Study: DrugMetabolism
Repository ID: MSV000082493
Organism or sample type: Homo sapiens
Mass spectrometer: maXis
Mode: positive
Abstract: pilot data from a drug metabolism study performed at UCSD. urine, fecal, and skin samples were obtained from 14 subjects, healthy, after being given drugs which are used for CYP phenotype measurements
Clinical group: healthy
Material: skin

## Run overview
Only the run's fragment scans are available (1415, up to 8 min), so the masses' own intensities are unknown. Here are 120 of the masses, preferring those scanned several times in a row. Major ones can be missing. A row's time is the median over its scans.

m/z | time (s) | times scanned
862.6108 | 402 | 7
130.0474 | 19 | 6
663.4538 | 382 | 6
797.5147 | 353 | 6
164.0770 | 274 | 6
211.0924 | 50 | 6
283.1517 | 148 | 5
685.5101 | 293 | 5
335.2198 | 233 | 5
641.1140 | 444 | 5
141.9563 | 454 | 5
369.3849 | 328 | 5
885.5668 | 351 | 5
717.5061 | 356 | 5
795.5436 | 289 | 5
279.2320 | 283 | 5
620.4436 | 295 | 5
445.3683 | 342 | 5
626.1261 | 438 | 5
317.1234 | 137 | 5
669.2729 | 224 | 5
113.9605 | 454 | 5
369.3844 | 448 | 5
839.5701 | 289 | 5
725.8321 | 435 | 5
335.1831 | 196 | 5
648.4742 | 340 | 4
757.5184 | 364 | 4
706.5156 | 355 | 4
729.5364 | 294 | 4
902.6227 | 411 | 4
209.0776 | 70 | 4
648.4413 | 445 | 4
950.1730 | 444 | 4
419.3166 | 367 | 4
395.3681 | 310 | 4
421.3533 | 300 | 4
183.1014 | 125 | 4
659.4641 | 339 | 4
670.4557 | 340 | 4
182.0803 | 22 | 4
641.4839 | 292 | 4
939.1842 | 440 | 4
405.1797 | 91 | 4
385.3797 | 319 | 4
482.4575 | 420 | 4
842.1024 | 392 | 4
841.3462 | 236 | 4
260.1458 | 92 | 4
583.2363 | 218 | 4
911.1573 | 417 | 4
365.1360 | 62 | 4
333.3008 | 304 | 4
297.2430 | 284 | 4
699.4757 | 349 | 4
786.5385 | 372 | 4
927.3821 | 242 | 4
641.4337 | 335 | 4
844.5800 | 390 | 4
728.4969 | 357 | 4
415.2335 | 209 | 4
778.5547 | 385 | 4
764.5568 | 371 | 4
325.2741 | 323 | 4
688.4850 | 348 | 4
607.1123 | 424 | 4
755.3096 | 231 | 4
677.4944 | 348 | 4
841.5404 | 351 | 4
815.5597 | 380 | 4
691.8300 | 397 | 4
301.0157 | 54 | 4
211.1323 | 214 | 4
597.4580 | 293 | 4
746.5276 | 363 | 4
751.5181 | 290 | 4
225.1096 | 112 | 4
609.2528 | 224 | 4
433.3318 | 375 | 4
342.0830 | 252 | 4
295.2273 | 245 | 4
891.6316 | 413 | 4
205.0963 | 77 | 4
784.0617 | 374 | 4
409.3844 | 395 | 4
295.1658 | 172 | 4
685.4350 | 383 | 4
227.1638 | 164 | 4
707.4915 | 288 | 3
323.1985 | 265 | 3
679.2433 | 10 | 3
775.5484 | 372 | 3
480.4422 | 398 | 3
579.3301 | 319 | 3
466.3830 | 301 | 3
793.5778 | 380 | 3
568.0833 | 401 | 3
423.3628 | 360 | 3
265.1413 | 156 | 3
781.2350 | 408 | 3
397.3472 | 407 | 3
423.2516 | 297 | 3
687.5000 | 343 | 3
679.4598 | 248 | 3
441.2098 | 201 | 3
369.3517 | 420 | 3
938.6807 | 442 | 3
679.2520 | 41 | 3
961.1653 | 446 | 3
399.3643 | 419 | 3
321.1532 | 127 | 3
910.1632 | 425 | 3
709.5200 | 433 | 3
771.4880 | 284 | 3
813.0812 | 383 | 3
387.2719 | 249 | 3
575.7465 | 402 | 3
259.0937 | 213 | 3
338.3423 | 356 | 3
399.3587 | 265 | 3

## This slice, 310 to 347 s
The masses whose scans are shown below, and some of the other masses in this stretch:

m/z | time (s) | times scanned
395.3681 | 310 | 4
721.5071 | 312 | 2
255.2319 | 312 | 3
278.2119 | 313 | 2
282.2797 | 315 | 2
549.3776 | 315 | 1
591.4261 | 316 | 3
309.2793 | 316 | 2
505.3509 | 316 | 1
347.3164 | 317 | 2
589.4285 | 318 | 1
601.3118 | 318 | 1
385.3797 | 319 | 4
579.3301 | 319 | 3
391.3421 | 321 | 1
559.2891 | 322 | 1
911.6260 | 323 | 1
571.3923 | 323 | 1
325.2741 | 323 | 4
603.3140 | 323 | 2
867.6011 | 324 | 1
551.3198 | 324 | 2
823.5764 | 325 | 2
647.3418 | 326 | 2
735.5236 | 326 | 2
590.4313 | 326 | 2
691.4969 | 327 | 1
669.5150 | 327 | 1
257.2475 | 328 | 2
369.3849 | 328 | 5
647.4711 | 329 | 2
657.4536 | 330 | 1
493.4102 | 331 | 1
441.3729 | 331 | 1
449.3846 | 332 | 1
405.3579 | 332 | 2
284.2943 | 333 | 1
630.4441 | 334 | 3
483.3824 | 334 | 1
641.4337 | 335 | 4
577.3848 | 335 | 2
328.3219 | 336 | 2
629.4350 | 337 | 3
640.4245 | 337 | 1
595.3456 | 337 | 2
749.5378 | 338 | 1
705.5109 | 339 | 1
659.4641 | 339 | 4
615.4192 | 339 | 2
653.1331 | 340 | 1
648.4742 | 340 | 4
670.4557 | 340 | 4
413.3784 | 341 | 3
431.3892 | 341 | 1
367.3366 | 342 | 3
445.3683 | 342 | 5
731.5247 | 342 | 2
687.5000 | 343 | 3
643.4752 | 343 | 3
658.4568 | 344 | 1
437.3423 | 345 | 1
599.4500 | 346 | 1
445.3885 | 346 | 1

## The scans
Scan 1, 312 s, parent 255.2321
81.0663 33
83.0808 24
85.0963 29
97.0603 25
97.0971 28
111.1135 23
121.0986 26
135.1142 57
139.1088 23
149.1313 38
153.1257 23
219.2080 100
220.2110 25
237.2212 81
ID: The ion is C16H31O2+. A better scan would help confirm this. Much of the strong signal is not assigned to this ion.

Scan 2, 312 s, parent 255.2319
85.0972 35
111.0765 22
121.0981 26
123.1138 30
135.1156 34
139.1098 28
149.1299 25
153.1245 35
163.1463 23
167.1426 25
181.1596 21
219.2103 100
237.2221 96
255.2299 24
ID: The ion is C16H31O2+. A better scan would help confirm this. Much of the strong signal is not assigned to this ion.

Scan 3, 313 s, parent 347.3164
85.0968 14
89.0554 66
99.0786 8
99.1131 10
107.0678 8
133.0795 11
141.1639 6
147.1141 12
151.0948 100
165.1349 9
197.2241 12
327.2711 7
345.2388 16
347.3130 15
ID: C20H43O4+; most likely C20H42O4 as [M+H]+. No structure assigned.

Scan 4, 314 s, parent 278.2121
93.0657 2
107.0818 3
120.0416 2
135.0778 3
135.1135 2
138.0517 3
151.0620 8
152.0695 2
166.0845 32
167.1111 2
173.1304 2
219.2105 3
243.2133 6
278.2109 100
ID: [M+H]+ of C17H27NO2; best candidate, uncertain: 2-Ethylhexyl 4-(dimethylamino)benzoate, CCCCC(CC)COC(=O)c1ccc(N(C)C)cc1.
Chance of each structure for C17H27NO2 [M+H]+: 2-Ethylhexyl 4-(dimethylamino)benzoate, CCCCC(CC)COC(=O)c1ccc(N(C)C)cc1 (0.58); Terbucarb, CNC(=O)Oc1c(C(C)(C)C)cc(C)cc1C(C)(C)C (0.11); none of these (0.31)
Peak assignments: 152.0695 C8H10NO2+; 166.0845 C9H12NO2+; 173.1304 C13H17+; 219.2105 C16H27+ (loss of CHNO2); 278.2109 C17H28NO2+ (precursor)

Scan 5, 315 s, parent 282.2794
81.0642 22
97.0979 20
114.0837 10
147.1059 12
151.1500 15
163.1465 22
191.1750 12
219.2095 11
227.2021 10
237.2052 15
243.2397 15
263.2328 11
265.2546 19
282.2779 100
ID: Ion formula probably C18H36NO+. Much of the strong signal is not assigned to this ion.

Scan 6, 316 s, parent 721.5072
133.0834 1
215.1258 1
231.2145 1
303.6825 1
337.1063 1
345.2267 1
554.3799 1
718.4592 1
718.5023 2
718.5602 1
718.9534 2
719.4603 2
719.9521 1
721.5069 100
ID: Ion formula probably C36H74NaO12+. This ion alone may not settle the call.

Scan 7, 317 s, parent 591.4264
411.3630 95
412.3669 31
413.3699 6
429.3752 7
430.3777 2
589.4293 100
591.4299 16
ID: C35H59O7+; most likely C35H58O7 as [M+H]+. No structure assigned.

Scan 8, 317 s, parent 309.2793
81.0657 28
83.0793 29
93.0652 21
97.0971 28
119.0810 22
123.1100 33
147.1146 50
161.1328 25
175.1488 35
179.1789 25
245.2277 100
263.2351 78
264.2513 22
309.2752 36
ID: Likely the lipid FA 18:2 ethyl ester (C20H36O2, [M+H]+). Much of the strong signal is not assigned to this ion.

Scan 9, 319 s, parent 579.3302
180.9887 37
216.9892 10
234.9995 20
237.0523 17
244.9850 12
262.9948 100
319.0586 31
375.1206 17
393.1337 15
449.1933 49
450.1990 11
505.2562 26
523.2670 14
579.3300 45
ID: Ion formula probably C28H52O10P+.
Peak assignments: 180.9887 C4H6O6P+; 216.9892 C7H6O6P+; 244.9850 C8H6O7P+; 449.1933 C20H34O9P+; 505.2562 C24H42O9P+ (loss of C4H10O); 523.2670 C24H44O10P+ (loss of C4H8); 579.3300 C28H52O10P+ (precursor)

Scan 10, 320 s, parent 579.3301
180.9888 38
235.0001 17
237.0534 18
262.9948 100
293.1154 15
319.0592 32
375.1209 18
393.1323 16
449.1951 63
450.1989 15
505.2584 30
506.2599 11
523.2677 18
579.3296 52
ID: Ion formula probably C28H52O10P+.
Peak assignments: 180.9888 C4H6O6P+; 393.1323 C16H26O9P+; 449.1951 C20H34O9P+; 505.2584 C24H42O9P+ (loss of C4H10O); 523.2677 C24H44O10P+ (loss of C4H8); 579.3296 C28H52O10P+ (precursor)

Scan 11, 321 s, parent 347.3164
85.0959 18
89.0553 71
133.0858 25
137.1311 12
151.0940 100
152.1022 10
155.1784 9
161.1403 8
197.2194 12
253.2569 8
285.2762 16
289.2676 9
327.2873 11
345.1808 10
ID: C20H43O4+; most likely C20H42O4 as [M+H]+. No structure assigned.

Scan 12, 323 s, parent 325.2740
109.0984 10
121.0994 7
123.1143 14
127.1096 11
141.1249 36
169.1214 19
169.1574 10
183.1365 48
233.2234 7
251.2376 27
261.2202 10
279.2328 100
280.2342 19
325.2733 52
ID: A weak lead: FA 18:2;O ethyl ester, C20H36O3, [M+H]+.
Peak assignments: 121.0994 C9H13+; 127.1096 C8H15O+; 169.1214 C10H17O2+; 169.1574 C11H21O+; 183.1365 C11H19O2+; 233.2234 C17H29+ (loss of C3H8O3); 251.2376 C17H31O+ (loss of C3H6O2); 261.2202 C18H29O+; 279.2328 C18H31O2+ (loss of C2H6O); 325.2733 C20H37O3+ (precursor)

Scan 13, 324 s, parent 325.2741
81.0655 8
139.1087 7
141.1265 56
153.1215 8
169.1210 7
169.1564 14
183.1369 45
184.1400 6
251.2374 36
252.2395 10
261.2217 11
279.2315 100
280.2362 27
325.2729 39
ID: A weak lead: FA 18:2;O ethyl ester, C20H36O3, [M+H]+.
Peak assignments: 141.1265 C9H17O+; 169.1210 C10H17O2+; 169.1564 C11H21O+; 183.1369 C11H19O2+; 251.2374 C17H31O+ (loss of C3H6O2); 261.2217 C18H29O+; 279.2315 C18H31O2+ (loss of C2H6O); 325.2729 C20H37O3+ (precursor)

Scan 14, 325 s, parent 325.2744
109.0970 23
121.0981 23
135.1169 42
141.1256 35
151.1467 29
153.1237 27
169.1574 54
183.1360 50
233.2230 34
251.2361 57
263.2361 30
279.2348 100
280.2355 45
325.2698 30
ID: Ion formula probably C20H37O3+. A better scan would help confirm this.
Peak assignments: 135.1169 C10H15+; 141.1256 C9H17O+; 151.1467 C11H19+; 169.1574 C11H21O+; 183.1360 C11H19O2+; 233.2230 C17H29+ (loss of C3H8O3); 251.2361 C17H31O+ (loss of C3H6O2); 263.2361 C18H31O+ (loss of C2H6O2); 325.2698 C20H37O3+ (precursor)

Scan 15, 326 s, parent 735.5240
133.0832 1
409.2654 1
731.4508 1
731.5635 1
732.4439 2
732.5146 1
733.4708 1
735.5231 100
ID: Ion formula probably C37H76NaO12+. This ion alone may not settle the call.

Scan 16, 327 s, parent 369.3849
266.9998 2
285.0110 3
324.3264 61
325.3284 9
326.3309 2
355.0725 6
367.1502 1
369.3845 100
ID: [M+H]+ of C23H48N2O; probably Stearamidopropyl dimethylamine, CCCCCCCCCCCCCCCCCC(=O)NCCCN(C)C or a near isomer. Class: Fatty Acyls. A better scan would help confirm this.
Peak assignments: 324.3264 C21H42NO+ (loss of C2H7N); 369.3845 C23H49N2O+ (precursor)

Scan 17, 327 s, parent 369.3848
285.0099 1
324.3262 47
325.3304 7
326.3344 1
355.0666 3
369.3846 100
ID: [M+H]+ of C23H48N2O; a weak lead is Stearamidopropyl dimethylamine, CCCCCCCCCCCCCCCCCC(=O)NCCCN(C)C or something close to it. Class: Fatty Acyls.
Chance of each structure for C23H48N2O [M+H]+: Stearamidopropyl dimethylamine, CCCCCCCCCCCCCCCCCC(=O)NCCCN(C)C (0.48); none of these (0.52)
Peak assignments: 324.3262 C21H42NO+ (loss of C2H7N); 369.3846 C23H49N2O+ (precursor)

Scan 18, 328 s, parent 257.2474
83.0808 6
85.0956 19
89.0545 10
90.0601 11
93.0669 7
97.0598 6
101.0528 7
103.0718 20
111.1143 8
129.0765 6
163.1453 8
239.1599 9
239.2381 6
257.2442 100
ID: The ion is C16H33O2+.

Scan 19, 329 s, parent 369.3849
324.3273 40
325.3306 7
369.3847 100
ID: [M+H]+ of C23H48N2O; a weak lead is Stearamidopropyl dimethylamine, CCCCCCCCCCCCCCCCCC(=O)NCCCN(C)C or something close to it. Class: Fatty Acyls.
Chance of each structure for C23H48N2O [M+H]+: Stearamidopropyl dimethylamine, CCCCCCCCCCCCCCCCCC(=O)NCCCN(C)C (0.48); none of these (0.52)
Peak assignments: 324.3273 C21H42NO+ (loss of C2H7N); 369.3847 C23H49N2O+ (precursor)

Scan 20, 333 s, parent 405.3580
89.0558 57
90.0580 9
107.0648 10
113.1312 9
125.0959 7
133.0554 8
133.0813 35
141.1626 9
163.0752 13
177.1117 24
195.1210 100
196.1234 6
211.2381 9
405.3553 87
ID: C23H49O5+; most likely C23H48O5 as [M+H]+. No structure assigned. Class: Organooxygen compounds. A better scan would help confirm this.
Peak assignments: 113.1312 C8H17+; 125.0959 C8H13O+; 141.1626 C10H21+; 195.1210 C8H19O5+; 405.3553 C23H49O5+ (precursor)

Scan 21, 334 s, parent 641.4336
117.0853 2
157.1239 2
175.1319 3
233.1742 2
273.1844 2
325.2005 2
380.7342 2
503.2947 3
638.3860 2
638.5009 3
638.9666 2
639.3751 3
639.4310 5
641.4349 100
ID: Ion formula probably C39H61O7+. The call may need more than this one scan.

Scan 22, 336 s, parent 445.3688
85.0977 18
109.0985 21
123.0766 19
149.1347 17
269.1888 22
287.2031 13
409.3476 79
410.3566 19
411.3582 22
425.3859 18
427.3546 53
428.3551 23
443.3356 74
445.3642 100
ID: Ion formula probably C29H49O3+.

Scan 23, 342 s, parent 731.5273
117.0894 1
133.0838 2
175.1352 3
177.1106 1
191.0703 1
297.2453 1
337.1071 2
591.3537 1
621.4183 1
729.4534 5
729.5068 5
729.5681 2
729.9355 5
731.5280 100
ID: Ion formula probably C38H76NaO11+. This ion alone may not settle the call.

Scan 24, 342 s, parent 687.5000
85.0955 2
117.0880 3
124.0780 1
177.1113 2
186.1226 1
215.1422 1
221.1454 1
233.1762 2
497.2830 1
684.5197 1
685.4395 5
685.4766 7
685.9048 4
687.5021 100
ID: Ion formula probably C36H72NaO10+. This ion alone may not settle the call.

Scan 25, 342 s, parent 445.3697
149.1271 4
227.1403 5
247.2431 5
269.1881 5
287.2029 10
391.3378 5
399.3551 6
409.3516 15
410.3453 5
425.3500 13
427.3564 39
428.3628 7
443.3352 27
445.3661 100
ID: The ion is C29H49O3+. A better scan would help confirm this.

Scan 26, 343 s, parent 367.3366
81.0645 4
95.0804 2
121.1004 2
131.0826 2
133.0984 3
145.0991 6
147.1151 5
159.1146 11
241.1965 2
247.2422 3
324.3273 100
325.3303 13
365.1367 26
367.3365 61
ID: Ion formula probably C27H43+. A better scan would help confirm this. Much of the strong signal is not assigned to this ion.

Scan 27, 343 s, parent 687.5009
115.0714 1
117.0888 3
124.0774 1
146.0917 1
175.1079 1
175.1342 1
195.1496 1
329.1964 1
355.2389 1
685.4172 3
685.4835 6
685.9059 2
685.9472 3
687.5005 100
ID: Ion formula probably C36H72NaO10+. This ion alone may not settle the call.

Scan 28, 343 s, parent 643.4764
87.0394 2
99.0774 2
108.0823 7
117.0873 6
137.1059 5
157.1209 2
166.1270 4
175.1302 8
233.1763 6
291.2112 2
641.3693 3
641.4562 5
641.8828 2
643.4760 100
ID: The ion is C36H67O9+. A better scan would help confirm this.

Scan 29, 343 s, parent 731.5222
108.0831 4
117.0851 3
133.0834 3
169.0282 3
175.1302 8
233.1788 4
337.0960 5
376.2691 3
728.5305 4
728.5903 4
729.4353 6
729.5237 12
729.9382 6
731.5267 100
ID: Ion formula probably C38H76NaO11+. This ion alone may not settle the call.

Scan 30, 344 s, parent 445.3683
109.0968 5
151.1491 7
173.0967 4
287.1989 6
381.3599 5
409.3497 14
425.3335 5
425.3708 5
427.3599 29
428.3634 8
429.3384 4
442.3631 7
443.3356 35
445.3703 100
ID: The ion is C29H49O3+. A better scan would help confirm this.

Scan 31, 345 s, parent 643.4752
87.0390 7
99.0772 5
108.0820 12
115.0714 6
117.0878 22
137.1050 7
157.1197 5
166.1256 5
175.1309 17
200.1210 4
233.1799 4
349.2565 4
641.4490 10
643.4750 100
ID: The ion is C36H67O9+. A better scan would help confirm this.

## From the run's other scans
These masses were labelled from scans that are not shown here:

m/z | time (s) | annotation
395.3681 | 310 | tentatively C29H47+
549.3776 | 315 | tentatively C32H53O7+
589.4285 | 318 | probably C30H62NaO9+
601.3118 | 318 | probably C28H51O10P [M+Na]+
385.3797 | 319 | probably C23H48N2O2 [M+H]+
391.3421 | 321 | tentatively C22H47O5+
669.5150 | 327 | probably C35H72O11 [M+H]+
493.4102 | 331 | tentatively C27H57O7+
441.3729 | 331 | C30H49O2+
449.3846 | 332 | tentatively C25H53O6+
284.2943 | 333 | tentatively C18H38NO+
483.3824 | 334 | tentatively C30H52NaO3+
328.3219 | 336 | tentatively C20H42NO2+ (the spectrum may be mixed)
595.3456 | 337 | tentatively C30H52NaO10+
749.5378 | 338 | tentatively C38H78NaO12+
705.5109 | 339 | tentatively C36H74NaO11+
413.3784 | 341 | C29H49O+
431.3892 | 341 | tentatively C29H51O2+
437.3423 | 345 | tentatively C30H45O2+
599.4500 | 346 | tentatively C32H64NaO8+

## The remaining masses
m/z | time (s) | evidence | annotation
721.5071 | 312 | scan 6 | tentatively C36H74NaO12+
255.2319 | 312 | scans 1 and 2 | probably C16H31O2+ (the spectrum may be mixed)
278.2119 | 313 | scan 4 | tentatively 2-Ethylhexyl 4-(dimethylamino)benzoate, C17H27NO2 [M+H]+
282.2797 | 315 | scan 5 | tentatively C18H36NO+ (the spectrum may be mixed)
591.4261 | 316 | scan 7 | probably C35H58O7 [M+H]+
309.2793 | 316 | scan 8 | likely FA 18:2 ethyl ester, C20H36O2 [M+H]+ (the spectrum may be mixed)
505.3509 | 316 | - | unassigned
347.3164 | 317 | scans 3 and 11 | probably C20H42O4 [M+H]+
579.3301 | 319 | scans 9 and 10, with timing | probably [M+H]+ of the molecule that gives 601.3118 (C28H51O10P)
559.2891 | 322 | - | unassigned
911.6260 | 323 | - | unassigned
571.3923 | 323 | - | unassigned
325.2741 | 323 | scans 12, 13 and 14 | tentatively FA 18:2;O ethyl ester, C20H36O3 [M+H]+
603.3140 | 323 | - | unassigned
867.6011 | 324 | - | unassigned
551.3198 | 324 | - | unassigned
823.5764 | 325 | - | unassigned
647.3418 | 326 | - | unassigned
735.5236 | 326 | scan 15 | tentatively C37H76NaO12+
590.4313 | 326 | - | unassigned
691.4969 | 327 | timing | probably [M+Na]+ of the molecule that gives 669.5150 (C35H72O11)
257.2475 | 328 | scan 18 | probably C16H33O2+
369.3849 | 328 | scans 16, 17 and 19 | likely Stearamidopropyl dimethylamine or an isomer, C23H48N2O [M+H]+, usually a lab contaminant
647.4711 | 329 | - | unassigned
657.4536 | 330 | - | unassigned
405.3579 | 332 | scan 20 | probably C23H48O5 [M+H]+
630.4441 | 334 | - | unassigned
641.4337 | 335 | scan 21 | tentatively C39H61O7+
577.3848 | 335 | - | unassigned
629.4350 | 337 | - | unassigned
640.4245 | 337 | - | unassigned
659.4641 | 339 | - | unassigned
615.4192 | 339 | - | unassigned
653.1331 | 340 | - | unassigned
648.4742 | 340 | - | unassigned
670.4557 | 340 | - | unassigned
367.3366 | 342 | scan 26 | tentatively C27H43+ (the spectrum may be mixed)
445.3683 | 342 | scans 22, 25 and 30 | tentatively C29H49O3+
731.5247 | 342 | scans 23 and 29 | tentatively C38H76NaO11+
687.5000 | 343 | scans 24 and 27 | tentatively C36H72NaO10+
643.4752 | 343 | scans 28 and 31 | probably C36H67O9+
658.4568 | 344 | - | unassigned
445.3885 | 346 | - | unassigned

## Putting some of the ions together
- At 318 s, 2 masses probably come from one molecule, C28H51O10P: 601.3118 [M+Na]+ and 579.3301 [M+H]+.
- At 327 s, 2 masses probably come from one molecule, C35H72O11: 669.5150 [M+H]+ and 691.4969 [M+Na]+.